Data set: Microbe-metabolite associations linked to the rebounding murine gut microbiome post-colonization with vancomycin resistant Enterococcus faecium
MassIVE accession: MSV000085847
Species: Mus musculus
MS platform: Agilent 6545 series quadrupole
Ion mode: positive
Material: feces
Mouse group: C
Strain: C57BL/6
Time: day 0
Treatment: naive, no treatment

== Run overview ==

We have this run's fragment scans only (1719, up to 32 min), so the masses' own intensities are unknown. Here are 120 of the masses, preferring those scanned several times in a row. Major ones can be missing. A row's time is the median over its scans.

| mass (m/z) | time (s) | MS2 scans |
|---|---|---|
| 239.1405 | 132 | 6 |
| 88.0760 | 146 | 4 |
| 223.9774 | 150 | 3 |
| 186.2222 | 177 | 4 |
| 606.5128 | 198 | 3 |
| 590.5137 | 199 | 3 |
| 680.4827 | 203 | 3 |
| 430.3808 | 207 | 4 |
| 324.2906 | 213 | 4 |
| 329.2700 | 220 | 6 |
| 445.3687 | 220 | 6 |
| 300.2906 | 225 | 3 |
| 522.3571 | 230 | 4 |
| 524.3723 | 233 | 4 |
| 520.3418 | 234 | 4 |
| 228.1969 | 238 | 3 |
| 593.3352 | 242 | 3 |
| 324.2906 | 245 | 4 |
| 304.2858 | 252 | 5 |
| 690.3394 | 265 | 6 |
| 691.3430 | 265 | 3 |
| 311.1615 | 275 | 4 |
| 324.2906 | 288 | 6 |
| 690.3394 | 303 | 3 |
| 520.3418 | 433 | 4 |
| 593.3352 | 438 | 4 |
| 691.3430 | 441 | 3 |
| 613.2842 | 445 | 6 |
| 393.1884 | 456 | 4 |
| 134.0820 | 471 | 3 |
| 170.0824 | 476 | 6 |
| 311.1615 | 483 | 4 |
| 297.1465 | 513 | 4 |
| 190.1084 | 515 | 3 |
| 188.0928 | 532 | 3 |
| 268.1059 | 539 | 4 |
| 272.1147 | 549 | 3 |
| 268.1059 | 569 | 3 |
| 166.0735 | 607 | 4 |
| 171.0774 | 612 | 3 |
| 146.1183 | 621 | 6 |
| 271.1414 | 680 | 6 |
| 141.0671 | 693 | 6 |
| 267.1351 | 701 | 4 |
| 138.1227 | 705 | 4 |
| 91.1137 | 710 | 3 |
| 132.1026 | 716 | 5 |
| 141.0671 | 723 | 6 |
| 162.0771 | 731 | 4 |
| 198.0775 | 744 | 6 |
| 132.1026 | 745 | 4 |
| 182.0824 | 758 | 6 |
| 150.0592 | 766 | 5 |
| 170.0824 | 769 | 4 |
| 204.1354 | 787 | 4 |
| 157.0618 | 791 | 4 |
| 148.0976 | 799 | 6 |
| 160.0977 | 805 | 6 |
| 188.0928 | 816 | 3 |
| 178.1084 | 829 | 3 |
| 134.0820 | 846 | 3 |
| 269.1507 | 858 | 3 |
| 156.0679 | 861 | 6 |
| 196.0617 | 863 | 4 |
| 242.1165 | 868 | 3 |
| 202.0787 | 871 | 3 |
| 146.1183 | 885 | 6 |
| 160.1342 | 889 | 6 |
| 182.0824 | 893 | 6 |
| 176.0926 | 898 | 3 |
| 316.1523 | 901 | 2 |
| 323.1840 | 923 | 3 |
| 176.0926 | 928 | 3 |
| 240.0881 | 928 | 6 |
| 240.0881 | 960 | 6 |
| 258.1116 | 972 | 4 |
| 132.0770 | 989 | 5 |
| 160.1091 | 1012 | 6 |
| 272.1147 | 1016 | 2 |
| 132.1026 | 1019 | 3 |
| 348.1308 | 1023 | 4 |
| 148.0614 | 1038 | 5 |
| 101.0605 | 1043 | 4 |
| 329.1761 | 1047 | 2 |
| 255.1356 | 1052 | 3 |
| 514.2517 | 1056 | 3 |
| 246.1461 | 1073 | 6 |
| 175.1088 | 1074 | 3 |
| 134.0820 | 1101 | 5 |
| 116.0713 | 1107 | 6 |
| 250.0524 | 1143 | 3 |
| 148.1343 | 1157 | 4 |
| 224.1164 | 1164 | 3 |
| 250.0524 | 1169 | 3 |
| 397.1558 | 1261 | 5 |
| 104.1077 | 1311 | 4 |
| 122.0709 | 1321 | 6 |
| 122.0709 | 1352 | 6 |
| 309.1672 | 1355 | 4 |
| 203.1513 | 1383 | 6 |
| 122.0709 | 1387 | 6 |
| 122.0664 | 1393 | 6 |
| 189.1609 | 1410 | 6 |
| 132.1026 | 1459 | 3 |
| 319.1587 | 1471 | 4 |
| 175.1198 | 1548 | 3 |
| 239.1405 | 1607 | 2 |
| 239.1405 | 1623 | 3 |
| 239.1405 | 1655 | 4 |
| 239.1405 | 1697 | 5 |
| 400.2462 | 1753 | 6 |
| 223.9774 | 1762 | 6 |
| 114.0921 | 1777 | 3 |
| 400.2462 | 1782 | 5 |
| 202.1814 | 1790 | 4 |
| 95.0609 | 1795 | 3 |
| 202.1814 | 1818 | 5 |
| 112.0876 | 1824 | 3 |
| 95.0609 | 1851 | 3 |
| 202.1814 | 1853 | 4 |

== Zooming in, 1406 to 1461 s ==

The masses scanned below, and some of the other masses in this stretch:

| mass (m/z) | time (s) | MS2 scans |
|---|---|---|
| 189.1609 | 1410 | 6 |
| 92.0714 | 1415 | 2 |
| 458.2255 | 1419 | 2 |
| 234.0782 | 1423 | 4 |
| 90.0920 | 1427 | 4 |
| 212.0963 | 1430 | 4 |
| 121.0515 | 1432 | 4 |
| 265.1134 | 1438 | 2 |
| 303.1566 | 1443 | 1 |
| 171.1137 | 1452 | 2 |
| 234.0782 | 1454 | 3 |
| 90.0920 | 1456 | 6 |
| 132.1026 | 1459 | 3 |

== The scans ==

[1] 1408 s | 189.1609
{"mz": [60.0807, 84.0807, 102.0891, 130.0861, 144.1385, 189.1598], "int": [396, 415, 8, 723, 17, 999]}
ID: Composition C9H21N2O2+; not identified further. Likely class: Carboxylic acids and derivatives.

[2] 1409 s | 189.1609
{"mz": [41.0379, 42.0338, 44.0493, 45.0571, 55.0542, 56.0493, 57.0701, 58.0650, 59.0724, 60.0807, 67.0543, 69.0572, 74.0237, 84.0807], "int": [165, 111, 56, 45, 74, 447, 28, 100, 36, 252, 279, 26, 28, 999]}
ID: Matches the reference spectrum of Nepsilon,nepsilon,nepsilon-trimethyllysine. Formula C9H20N2O2, ion [M+H]+, structure C[N+](C)(C)CCCCC(N)C(=O)[O-]. Compound class: Organic acids and derivatives / Carboxylic acids and derivatives.

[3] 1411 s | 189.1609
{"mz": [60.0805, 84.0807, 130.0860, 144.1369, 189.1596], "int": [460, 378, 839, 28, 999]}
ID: Composition C9H21N2O2+; not identified further. Likely class: Carboxylic acids and derivatives.

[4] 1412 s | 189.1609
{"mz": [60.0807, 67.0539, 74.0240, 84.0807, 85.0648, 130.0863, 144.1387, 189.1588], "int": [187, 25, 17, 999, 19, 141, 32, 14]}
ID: [M+H]+, C9H20N2O2, C[N+](C)(C)CCCCC(N)C(=O)[O-], Nepsilon,nepsilon,nepsilon-trimethyllysine [level 2]. Class: Carboxylic acids and derivatives.

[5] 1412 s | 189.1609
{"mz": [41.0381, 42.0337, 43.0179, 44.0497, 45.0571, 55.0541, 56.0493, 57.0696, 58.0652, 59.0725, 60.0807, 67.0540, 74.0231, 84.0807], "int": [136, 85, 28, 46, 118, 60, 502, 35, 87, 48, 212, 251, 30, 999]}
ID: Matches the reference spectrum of Nepsilon,nepsilon,nepsilon-trimethyllysine. Formula C9H20N2O2, ion [M+H]+, structure C[N+](C)(C)CCCCC(N)C(=O)[O-]. Class: Organic acids and derivatives > Carboxylic acids and derivatives.

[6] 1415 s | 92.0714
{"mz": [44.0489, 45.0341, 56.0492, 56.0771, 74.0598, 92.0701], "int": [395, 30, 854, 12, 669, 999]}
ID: Ion C3H10NO2+, likely [M+H]+ of C3H9NO2; structure open. Likely class: Organooxygen compounds.
Ranked candidates for C3H9NO2 [M+H]+:
Serinol, NC(CO)CO: 0.27
3-aminopropane-1,2-diol, NCC(O)CO: 0.27
2-aminopropane-1,1-diol, CC(N)C(O)O: 0.04
none of these: 0.42

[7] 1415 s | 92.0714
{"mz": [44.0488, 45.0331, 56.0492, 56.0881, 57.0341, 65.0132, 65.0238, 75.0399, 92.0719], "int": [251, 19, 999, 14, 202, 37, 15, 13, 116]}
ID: Ion C3H10NO2+, likely [M+H]+ of C3H9NO2; structure open. Likely class: Organooxygen compounds.
Ranked candidates for C3H9NO2 [M+H]+:
Serinol, NC(CO)CO: 0.26
3-aminopropane-1,2-diol, NCC(O)CO: 0.26
2-aminopropane-1,1-diol, CC(N)C(O)O: 0.04
none of these: 0.44

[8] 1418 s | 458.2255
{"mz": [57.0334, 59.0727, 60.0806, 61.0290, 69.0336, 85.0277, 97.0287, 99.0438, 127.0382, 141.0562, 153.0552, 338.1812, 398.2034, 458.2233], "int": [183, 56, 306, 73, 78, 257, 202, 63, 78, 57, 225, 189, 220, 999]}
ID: Low-mass fragments fit 99.0438 C5H7O2+, 97.0287 C5H5O2+, 69.0336 C4H5O+, 60.0806 C3H10N+, 57.0334 C3H5O+. No confident formula. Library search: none.

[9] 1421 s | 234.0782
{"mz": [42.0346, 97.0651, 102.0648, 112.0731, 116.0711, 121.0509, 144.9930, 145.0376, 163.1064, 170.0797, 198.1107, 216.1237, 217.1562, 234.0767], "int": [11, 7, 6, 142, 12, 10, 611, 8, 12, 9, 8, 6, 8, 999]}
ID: Ion C7H17NNaO4S+, likely [M+Na]+ of C7H17NO4S; structure open. Likely class: Organic sulfonic acids and derivatives.
Ranked candidates for C7H17NO4S [M+Na]+:
C[N+](C)(CCO)CCCS(=O)(=O)[O-]: 0.46
none of these: 0.54

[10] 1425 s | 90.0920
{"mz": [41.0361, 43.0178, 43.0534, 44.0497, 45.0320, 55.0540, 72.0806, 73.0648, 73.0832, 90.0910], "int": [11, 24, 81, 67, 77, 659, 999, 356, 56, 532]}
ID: Composition C4H12NO+; not identified further. Possibly formed in the source.

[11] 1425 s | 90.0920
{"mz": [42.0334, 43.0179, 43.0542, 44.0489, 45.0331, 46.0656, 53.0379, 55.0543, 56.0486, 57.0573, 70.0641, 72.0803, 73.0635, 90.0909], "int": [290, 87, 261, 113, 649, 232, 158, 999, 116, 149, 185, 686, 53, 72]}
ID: Composition C4H12NO+; not identified further. Possibly formed in the source.

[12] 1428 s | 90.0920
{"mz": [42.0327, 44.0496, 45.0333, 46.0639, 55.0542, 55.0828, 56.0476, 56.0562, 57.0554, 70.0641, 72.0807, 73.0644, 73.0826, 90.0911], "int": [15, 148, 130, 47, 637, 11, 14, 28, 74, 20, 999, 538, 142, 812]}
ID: Composition C4H12NO+; not identified further. Possibly formed in the source.

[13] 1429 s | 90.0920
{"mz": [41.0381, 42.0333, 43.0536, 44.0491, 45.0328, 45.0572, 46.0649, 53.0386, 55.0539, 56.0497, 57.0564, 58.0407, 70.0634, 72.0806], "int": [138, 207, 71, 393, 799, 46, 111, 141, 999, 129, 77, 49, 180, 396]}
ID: Composition C4H12NO+; not identified further. Possibly formed in the source.

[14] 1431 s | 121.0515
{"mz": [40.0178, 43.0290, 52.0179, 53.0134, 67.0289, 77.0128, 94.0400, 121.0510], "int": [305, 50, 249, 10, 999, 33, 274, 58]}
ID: Level 2: Purine | C5H4N4 | [M+H]+ | c1ncc2nc[nH]c2n1. Belongs to Organoheterocyclic compounds / Imidazopyrimidines.

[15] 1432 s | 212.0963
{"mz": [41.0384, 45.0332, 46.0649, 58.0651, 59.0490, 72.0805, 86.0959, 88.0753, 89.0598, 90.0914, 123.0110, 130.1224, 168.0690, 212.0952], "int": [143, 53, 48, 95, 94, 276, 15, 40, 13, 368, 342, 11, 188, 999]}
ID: Composition C7H18NO4S+; not identified further. Likely class: Organic sulfonic acids and derivatives.

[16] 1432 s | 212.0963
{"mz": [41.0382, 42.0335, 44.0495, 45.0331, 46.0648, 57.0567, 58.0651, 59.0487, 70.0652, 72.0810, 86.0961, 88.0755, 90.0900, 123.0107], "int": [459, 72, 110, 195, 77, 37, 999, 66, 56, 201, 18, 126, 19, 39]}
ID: Composition C7H18NO4S+; not identified further. Likely class: Organic sulfonic acids and derivatives.

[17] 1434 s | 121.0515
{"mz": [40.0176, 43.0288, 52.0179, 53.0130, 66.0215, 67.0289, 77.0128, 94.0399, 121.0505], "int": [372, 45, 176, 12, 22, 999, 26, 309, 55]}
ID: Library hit: Purine; C5H4N4; [M+H]+; c1nc2cncnc2[nH]1. Compound class: Imidazopyrimidines.

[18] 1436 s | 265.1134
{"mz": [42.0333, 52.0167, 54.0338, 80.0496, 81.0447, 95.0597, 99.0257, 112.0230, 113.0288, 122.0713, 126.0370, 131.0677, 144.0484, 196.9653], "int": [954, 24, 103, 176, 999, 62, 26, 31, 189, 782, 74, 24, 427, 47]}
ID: Putatively Thiamine (C12H17N4OS, [M]+): Cc1ncc(C[n+]2csc(CCO)c2C)c(N)n1. Compound class: Organoheterocyclic compounds / Diazines.

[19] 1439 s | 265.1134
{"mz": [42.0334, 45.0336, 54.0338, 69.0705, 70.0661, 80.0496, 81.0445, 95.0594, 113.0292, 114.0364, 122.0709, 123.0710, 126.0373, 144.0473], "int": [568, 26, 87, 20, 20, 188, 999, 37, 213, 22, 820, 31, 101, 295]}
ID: Putatively Thiamine (C12H17N4OS, [M]+): Cc1ncc(C[n+]2csc(CCO)c2C)c(N)n1. Compound class: Organoheterocyclic compounds / Diazines.

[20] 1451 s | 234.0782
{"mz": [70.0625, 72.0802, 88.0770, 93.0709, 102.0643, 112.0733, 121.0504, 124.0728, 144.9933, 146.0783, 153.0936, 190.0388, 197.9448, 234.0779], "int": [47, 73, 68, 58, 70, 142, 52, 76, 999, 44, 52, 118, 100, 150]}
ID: Ion C7H17NNaO4S+, likely [M+Na]+ of C7H17NO4S; structure open. Likely class: Organic sulfonic acids and derivatives. This scan alone may not settle the call.
Ranked candidates for C7H17NO4S [M+Na]+:
C[N+](C)(CCO)CCCS(=O)(=O)[O-]: 0.43
none of these: 0.57

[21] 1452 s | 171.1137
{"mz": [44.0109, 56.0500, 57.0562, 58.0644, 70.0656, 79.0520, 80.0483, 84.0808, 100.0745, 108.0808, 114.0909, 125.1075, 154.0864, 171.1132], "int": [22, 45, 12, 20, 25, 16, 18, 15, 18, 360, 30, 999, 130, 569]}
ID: Neutral losses: NH3 to 154.0864, CH2O2 to 125.1075. Ion C8H15N2O2+, likely [M+H]+ of C8H14N2O2; structure open. Likely class: Carboxylic acids and derivatives.

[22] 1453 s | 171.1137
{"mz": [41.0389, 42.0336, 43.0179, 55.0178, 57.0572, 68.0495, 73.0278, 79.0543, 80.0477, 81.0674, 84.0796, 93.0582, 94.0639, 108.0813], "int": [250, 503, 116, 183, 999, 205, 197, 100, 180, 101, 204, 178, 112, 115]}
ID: Ion C8H15N2O2+, likely [M+H]+ of C8H14N2O2; structure open.

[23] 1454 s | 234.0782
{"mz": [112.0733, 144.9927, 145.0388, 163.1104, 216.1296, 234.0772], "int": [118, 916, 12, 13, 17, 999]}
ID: Ion C7H17NNaO4S+, likely [M+Na]+ of C7H17NO4S; structure open. Likely class: Organic sulfonic acids and derivatives.
Ranked candidates for C7H17NO4S [M+Na]+:
C[N+](C)(CCO)CCCS(=O)(=O)[O-]: 0.51
none of these: 0.49

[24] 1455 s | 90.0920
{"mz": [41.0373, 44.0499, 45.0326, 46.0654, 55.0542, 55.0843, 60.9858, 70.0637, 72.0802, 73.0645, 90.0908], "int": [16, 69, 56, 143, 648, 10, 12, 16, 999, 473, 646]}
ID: Ion C4H12NO+, likely [M+H]+ of C4H11NO; structure open. Likely class: Organonitrogen compounds.
Ranked candidates for C4H11NO [M+H]+:
Dimethylethanolamine, CN(C)CCO: 0.40
4-Amino-1-butanol, NCCCCO: 0.09
3-aminobutan-2-ol, CC(N)C(C)O: 0.04
none of these: 0.47

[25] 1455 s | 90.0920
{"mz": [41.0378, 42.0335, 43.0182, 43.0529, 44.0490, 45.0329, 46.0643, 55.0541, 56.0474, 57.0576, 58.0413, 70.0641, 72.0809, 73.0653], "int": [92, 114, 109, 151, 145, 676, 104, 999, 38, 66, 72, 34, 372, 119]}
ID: Neutral losses: H2O to 72.0809, H2O + NH3 to 55.0541, C2H7N to 45.0329, C2H6O to 44.0490. Tentatively Dimethylethanolamine, CN(C)CCO (C4H11NO, [M+H]+).
Ranked candidates for C4H11NO [M+H]+:
Dimethylethanolamine, CN(C)CCO: 0.57
3-aminobutan-2-ol, CC(N)C(C)O: 0.15
none of these: 0.28

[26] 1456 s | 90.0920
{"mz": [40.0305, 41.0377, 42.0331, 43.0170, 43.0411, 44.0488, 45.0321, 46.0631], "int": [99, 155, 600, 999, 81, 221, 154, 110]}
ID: Ion C4H12NO+, likely [M+H]+ of C4H11NO; structure open. Likely class: Organonitrogen compounds.
Ranked candidates for C4H11NO [M+H]+:
Dimethylethanolamine, CN(C)CCO: 0.35
none of these: 0.65

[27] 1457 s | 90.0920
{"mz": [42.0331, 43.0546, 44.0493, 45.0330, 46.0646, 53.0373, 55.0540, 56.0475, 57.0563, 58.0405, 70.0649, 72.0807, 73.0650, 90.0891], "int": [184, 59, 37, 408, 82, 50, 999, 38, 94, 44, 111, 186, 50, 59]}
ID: Neutral losses: H2O to 72.0807, H2O + NH3 to 55.0540, C2H7N to 45.0330. Tentatively Dimethylethanolamine, CN(C)CCO (C4H11NO, [M+H]+).
Ranked candidates for C4H11NO [M+H]+:
Dimethylethanolamine, CN(C)CCO: 0.57
3-aminobutan-2-ol, CC(N)C(C)O: 0.15
none of these: 0.28

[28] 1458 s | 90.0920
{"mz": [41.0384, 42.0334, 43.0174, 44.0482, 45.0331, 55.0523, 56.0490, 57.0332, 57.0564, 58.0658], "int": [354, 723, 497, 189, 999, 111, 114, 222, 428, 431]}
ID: Ion C4H12NO+, likely [M+H]+ of C4H11NO; structure open.

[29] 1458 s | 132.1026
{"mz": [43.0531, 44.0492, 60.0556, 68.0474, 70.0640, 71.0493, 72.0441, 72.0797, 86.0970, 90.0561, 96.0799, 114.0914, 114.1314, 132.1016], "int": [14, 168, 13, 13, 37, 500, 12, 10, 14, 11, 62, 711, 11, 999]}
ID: Ion C6H14NO2+, likely [M+H]+ of C6H13NO2; structure open.
Ranked candidates for C6H13NO2 [M+H]+:
2-methylpiperidine-3,4-diol, CC1NCCC(O)C1O: 0.10
1-methylpiperidine-3,4-diol, CN1CCC(O)C(O)C1: 0.05
1,3-dimethylpyrrolidine-3,4-diol, CN1CC(O)C(C)(O)C1: 0.03
none of these: 0.82

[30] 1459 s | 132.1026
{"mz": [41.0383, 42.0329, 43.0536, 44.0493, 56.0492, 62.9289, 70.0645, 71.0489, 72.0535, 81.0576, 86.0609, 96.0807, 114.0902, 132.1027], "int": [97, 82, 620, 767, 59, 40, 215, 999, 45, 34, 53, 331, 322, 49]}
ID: Ion C6H14NO2+, likely [M+H]+ of C6H13NO2; structure open.
Ranked candidates for C6H13NO2 [M+H]+:
2-methylpiperidine-3,4-diol, CC1NCCC(O)C1O: 0.11
none of these: 0.89

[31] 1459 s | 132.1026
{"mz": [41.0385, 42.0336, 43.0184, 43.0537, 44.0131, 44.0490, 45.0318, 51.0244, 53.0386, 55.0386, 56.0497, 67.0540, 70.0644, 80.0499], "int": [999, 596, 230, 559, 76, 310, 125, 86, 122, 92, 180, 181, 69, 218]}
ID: Ion C6H14NO2+, likely [M+H]+ of C6H13NO2; structure open.

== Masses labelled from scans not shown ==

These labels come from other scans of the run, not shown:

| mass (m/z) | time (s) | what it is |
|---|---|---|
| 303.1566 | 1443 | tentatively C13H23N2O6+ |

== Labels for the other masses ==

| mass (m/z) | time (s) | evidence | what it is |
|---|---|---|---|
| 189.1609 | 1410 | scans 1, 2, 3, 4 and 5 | putatively Nepsilon,nepsilon,nepsilon-trimethyllysine, C9H20N2O2 [M+H]+ |
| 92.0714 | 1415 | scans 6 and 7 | probably C3H9NO2 [M+H]+ |
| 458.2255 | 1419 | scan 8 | unknown |
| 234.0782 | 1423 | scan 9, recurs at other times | probably C7H17NO4S [M+Na]+ (perhaps background, or a peak's tail) |
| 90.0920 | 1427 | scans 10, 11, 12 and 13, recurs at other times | C4H12NO+ (perhaps background, or a peak's tail) |
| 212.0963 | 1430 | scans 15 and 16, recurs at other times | C7H18NO4S+ (perhaps background, or a peak's tail) |
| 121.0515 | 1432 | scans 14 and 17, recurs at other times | putatively Purine, C5H4N4 [M+H]+ (perhaps background, or a peak's tail) |
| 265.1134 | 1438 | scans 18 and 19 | putatively Thiamine, C12H17N4OS [M]+ |
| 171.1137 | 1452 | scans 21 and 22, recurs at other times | probably C8H14N2O2 [M+H]+ (perhaps background, or a peak's tail) |
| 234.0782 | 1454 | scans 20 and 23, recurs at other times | probably C7H17NO4S [M+Na]+ (perhaps background, or a peak's tail) |
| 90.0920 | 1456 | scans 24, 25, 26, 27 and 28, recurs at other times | tentatively Dimethylethanolamine, C4H11NO [M+H]+ (perhaps background, or a peak's tail) |
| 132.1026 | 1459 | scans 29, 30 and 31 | probably C6H13NO2 [M+H]+ |